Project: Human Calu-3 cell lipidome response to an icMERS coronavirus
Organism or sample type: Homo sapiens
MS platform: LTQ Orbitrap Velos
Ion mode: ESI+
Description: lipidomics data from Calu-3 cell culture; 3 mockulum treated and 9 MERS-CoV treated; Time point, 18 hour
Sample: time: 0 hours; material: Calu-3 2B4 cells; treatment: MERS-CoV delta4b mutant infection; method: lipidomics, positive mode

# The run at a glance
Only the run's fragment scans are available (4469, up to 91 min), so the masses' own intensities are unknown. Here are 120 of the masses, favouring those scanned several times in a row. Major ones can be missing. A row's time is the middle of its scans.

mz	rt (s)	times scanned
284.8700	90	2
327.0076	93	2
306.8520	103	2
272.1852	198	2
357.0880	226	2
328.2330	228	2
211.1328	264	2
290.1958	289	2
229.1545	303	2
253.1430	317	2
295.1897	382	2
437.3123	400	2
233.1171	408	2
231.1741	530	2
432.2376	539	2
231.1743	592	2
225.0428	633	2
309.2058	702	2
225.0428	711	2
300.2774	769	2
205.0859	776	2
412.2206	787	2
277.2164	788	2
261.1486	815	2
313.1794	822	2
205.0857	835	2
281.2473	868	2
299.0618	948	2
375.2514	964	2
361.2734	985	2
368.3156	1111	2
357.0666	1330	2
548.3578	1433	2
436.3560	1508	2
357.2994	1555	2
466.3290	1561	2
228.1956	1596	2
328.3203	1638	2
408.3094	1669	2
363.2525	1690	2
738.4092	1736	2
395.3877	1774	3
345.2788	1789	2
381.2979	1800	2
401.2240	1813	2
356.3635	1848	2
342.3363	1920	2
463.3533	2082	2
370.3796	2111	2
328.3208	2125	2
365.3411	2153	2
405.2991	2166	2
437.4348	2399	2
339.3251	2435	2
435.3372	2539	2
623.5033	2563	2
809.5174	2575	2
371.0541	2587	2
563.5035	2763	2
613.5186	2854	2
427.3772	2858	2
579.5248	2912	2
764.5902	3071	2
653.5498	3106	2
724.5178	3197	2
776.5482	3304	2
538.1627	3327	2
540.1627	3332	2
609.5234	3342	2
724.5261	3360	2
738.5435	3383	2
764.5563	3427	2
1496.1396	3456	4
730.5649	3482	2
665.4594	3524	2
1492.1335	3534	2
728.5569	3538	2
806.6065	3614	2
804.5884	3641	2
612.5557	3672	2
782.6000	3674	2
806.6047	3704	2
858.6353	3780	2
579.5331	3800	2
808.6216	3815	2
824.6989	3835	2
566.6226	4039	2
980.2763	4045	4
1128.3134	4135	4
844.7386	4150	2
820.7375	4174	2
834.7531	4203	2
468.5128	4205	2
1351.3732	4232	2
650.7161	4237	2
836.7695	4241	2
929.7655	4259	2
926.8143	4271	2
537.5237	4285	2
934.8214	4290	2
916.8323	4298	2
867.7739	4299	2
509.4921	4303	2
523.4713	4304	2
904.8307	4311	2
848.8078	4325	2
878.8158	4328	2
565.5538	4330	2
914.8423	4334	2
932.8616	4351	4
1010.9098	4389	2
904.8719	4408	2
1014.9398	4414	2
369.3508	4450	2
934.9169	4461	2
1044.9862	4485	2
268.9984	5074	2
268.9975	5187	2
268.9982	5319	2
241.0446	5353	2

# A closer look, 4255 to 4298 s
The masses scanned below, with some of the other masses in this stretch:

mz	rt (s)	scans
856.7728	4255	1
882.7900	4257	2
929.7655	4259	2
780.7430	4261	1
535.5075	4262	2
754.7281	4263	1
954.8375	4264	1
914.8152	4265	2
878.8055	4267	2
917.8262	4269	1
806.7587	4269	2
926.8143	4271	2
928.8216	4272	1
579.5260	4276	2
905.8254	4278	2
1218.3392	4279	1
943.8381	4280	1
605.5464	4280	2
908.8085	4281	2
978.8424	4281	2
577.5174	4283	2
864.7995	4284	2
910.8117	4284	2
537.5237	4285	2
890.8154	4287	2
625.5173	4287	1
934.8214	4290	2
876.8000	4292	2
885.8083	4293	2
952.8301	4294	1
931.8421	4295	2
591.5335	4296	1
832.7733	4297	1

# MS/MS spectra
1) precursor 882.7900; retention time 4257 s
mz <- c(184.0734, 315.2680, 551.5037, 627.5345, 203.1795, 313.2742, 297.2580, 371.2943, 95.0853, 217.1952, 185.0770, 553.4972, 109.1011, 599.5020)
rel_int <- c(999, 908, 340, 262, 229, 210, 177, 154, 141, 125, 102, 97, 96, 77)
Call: Low-mass fragments fit 109.1011 C8H13+, 95.0853 C7H11+.

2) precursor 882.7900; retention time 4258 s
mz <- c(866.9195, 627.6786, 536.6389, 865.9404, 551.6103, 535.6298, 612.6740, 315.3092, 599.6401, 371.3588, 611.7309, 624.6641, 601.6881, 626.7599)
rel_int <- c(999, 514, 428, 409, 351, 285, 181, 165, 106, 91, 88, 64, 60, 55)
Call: Tentative composition C57H104NO5+. A better scan would help confirm this.

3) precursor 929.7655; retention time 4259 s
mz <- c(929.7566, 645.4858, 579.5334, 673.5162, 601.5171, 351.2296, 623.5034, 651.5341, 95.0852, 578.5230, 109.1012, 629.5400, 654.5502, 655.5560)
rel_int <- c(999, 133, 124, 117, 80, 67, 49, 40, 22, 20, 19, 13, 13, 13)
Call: Low-mass fragments fit 109.1012 C8H13+, 95.0852 C7H11+.

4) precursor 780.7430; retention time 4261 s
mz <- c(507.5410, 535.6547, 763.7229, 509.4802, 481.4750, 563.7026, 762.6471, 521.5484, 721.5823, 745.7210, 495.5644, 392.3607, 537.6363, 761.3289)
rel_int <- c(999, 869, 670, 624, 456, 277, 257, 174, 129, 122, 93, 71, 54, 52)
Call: Tentative composition C49H98NO5+.

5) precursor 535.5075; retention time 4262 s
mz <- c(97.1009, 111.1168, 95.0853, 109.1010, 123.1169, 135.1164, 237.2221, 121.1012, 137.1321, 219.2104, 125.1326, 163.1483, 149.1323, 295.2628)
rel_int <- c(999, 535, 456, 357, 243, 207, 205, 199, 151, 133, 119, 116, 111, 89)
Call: Tentative composition C35H67O3+. (p = 0.58).
Peaks:
m/z 95.0853 C7H11+
m/z 97.1009 C7H13+
m/z 109.1010 C8H13+
m/z 111.1168 C8H15+
m/z 121.1012 C9H13+
m/z 123.1169 C9H15+
m/z 125.1326 C9H17+
m/z 135.1164 C10H15+
m/z 137.1321 C10H17+
m/z 149.1323 C11H17+
m/z 163.1483 C12H19+
m/z 219.2104 C16H27+
m/z 237.2221 C16H29O+
m/z 295.2628 C19H35O2+

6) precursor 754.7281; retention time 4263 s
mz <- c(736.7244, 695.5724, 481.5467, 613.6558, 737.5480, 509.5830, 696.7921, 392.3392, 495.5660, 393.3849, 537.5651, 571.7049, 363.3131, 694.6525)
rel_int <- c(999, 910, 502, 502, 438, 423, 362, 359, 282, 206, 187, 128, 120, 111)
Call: Tentative composition C47H96NO5+.

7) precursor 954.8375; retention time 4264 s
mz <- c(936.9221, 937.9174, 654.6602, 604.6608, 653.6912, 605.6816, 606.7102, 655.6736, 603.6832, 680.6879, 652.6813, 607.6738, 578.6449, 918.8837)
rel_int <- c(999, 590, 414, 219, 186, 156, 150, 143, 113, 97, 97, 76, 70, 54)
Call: Tentative composition C61H110NO6+. The selected precursor is its M+2 isotope peak.

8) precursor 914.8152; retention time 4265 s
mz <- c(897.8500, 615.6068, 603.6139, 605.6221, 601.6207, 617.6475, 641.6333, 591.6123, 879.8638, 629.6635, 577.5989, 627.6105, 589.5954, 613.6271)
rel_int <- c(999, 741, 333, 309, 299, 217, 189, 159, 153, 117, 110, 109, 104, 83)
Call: Tentative composition C58H108NO6+. A better scan would help confirm this.

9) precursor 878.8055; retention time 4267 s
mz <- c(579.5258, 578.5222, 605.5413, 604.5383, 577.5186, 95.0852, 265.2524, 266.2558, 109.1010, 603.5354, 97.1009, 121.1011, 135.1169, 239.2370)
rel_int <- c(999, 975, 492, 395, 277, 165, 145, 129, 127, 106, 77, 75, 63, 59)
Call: Low-mass fragments fit 135.1169 C10H15+, 121.1011 C9H13+, 109.1010 C8H13+, 97.1009 C7H13+, 95.0852 C7H11+.

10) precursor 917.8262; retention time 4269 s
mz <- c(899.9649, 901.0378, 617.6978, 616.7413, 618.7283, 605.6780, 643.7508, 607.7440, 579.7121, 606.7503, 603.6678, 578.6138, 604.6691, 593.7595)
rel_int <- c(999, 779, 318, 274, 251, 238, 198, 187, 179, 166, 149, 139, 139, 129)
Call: Tentative composition C57H109N2O6+. A better scan would help confirm this.

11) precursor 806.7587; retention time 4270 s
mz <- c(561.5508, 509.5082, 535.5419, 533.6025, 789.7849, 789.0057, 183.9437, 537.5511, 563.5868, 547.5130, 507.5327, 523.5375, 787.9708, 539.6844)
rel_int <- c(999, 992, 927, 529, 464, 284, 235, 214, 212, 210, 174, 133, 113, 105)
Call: Tentative composition C51H100NO5+.

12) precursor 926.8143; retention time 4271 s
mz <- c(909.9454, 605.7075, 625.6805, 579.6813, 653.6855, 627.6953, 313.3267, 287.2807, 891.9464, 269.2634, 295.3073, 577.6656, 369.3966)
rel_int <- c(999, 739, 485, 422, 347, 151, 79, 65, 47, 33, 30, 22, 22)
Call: The ion is C59H108NO6+. A better scan would help confirm this.

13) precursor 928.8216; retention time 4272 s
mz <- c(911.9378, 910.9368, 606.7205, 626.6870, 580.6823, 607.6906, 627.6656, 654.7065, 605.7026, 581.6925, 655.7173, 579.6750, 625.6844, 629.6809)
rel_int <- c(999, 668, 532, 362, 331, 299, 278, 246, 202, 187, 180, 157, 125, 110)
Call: The ion is C59H108NO6+. The selected precursor is its M+2 isotope peak.

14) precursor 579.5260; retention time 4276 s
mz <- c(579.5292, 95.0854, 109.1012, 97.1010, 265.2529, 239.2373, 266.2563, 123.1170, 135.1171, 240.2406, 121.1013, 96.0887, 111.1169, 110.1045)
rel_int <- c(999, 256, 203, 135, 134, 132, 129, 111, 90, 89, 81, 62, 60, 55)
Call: Low-mass fragments fit 135.1171 C10H15+, 123.1170 C9H15+, 121.1013 C9H13+, 111.1169 C8H15+, 109.1012 C8H13+, 97.1010 C7H13+, 95.0854 C7H11+.

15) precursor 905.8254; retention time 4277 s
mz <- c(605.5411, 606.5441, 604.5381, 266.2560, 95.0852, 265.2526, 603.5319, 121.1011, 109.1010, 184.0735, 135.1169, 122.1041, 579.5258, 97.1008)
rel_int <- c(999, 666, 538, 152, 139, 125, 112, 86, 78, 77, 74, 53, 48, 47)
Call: Tentative composition C56H109N2O6+. This ion alone may not settle the call. (p = 0.58).
Peaks:
m/z 95.0852 C7H11+
m/z 97.1008 C7H13+
m/z 109.1010 C8H13+
m/z 121.1011 C9H13+
m/z 135.1169 C10H15+
m/z 265.2526 C18H33O+
m/z 606.5441 C38H72NO4+

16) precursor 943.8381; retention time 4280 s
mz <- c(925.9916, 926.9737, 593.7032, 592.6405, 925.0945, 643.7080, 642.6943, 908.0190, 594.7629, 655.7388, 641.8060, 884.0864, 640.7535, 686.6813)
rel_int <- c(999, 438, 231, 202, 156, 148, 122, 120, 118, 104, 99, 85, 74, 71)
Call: Tentative composition C59H111N2O6+. This ion alone may not settle the call. Much of the strong signal is not assigned to this ion.

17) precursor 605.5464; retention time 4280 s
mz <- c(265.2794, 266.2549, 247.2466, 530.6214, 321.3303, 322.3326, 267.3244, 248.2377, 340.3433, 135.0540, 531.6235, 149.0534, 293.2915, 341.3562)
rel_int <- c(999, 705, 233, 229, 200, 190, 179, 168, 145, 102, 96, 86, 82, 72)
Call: The ion is C39H73O4+. A better scan would help confirm this.

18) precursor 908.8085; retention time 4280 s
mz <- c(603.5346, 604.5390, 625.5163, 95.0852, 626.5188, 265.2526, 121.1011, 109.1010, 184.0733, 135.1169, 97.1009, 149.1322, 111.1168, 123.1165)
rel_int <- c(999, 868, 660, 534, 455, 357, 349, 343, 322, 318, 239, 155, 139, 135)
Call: Low-mass fragments fit 149.1322 C11H17+, 135.1169 C10H15+, 123.1165 C9H15+, 121.1011 C9H13+, 111.1168 C8H15+, 109.1010 C8H13+, 97.1009 C7H13+, 95.0852 C7H11+.

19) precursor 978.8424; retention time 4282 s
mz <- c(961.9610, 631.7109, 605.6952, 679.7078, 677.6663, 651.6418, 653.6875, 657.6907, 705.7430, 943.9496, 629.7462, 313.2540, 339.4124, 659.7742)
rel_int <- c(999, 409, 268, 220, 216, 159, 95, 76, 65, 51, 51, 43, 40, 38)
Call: The ion is C63H112NO6+. A better scan would help confirm this.

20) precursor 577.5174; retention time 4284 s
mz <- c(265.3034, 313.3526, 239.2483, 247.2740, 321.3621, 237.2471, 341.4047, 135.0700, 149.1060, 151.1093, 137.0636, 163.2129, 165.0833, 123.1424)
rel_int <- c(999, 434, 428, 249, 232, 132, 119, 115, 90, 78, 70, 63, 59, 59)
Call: The ion is C37H69O4+. A better scan would help confirm this. Much of the strong signal is not assigned to this ion.

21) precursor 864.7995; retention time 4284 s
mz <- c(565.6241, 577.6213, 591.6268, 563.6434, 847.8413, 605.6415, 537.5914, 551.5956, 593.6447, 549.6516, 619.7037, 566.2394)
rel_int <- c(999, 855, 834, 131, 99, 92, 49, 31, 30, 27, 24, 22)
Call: Tentative composition C54H106NO6+. A better scan would help confirm this.

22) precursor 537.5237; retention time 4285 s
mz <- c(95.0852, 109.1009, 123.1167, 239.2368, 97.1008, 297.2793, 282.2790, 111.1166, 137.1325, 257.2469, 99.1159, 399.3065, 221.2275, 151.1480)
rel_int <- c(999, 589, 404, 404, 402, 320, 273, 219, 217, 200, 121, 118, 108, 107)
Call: Tentative formulas, best first: C35H69O3+, score 0.75. The first would be C35H68O3 as [M+H]+. Assuming C35H69O3+: assigned product ions: 297.2793 C19H37O2+, 257.2469 C16H33O2+, 239.2368 C16H31O+, 151.1480 C11H19+, 137.1325 C10H17+, 123.1167 C9H15+, 111.1166 C8H15+, 109.1009 C8H13+, 99.1159 C7H15+, 97.1008 C7H13+, 95.0852 C7H11+.

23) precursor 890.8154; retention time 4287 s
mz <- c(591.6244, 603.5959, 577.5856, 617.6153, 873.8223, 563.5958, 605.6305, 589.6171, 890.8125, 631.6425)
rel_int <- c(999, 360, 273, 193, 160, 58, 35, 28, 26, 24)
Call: Tentative composition C56H108NO6+.

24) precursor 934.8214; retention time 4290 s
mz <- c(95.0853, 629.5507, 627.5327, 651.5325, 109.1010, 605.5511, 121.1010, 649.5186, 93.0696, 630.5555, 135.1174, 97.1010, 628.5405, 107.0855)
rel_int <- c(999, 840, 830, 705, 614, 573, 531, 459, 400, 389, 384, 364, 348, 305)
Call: Tentative composition C61H108NO5+. This ion alone may not settle the call. (p = 0.68).
Peaks:
m/z 93.0696 C7H9+
m/z 95.0853 C7H11+
m/z 97.1010 C7H13+
m/z 107.0855 C8H11+
m/z 109.1010 C8H13+
m/z 121.1010 C9H13+
m/z 135.1174 C10H15+
m/z 605.5511 C39H73O4+
m/z 627.5327 C41H71O4+
m/z 628.5405 C41H72O4+•
m/z 629.5507 C41H73O4+
m/z 649.5186 C43H69O4+
m/z 651.5325 C43H71O4+

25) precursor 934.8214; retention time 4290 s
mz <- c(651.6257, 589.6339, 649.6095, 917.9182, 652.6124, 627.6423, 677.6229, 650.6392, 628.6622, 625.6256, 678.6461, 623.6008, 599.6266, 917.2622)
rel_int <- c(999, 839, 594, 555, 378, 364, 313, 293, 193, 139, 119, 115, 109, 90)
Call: Tentative composition C61H108NO5+.

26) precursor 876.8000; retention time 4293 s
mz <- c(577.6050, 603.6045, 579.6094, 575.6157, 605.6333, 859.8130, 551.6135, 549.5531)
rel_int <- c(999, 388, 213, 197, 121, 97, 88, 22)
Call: The ion is C55H106NO6+. A better scan would help confirm this.

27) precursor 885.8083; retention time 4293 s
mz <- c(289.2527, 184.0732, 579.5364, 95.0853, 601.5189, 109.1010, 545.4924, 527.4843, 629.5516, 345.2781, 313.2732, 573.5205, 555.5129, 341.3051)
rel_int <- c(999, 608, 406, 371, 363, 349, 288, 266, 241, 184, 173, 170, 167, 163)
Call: Low-mass fragments fit 109.1010 C8H13+, 95.0853 C7H11+.

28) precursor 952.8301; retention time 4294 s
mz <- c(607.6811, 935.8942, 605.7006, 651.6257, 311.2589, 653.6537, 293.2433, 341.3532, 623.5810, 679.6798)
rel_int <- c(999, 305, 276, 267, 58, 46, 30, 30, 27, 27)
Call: Tentative composition C61H110NO6+. A better scan would help confirm this.

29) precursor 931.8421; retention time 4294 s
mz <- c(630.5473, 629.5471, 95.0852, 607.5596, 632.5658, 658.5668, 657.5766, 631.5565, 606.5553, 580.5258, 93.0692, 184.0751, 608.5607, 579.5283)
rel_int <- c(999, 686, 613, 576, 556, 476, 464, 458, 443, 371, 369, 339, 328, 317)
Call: Low-mass fragments fit 95.0852 C7H11+, 93.0692 C7H9+.

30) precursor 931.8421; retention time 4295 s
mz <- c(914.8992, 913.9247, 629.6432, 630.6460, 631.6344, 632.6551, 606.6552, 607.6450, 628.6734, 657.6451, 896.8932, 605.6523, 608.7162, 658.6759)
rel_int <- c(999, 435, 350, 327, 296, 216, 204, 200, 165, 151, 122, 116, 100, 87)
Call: Tentative composition C58H111N2O6+. This ion alone may not settle the call.

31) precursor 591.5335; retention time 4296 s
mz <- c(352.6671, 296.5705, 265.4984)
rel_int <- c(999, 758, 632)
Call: The ion is C38H71O4+. A better scan would help confirm this.

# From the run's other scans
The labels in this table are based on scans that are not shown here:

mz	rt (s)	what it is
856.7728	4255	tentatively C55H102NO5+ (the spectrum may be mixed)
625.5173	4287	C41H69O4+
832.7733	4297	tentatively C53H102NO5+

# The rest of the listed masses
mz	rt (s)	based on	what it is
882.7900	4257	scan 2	tentatively C57H104NO5+
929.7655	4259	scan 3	unlabelled
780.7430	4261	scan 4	tentatively C49H98NO5+
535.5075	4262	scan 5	tentatively C35H67O3+
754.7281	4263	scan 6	tentatively C47H96NO5+
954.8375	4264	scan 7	perhaps an isotope peak of C61H110NO6+
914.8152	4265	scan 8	tentatively C58H108NO6+
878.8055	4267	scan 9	unlabelled
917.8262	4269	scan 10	tentatively C57H109N2O6+
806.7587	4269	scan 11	tentatively C51H100NO5+
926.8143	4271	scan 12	probably C59H108NO6+
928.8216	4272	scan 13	perhaps an isotope peak of C59H108NO6+
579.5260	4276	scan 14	unlabelled
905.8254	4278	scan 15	tentatively C56H109N2O6+
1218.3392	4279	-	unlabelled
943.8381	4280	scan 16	tentatively C59H111N2O6+ (the spectrum may be mixed)
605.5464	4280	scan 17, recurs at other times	probably C39H73O4+ (perhaps background, or a peak's tail)
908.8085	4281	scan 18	unlabelled
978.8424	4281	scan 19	probably C63H112NO6+
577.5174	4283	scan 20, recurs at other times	probably C37H69O4+ (the spectrum may be mixed) (perhaps background, or a peak's tail)
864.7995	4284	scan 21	tentatively C54H106NO6+
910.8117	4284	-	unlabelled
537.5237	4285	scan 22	unlabelled
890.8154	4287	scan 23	tentatively C56H108NO6+
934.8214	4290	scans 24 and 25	tentatively C61H108NO5+
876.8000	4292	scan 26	probably C55H106NO6+
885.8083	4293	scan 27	unlabelled
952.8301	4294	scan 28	tentatively C61H110NO6+
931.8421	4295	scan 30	tentatively C58H111N2O6+
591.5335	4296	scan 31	probably C38H71O4+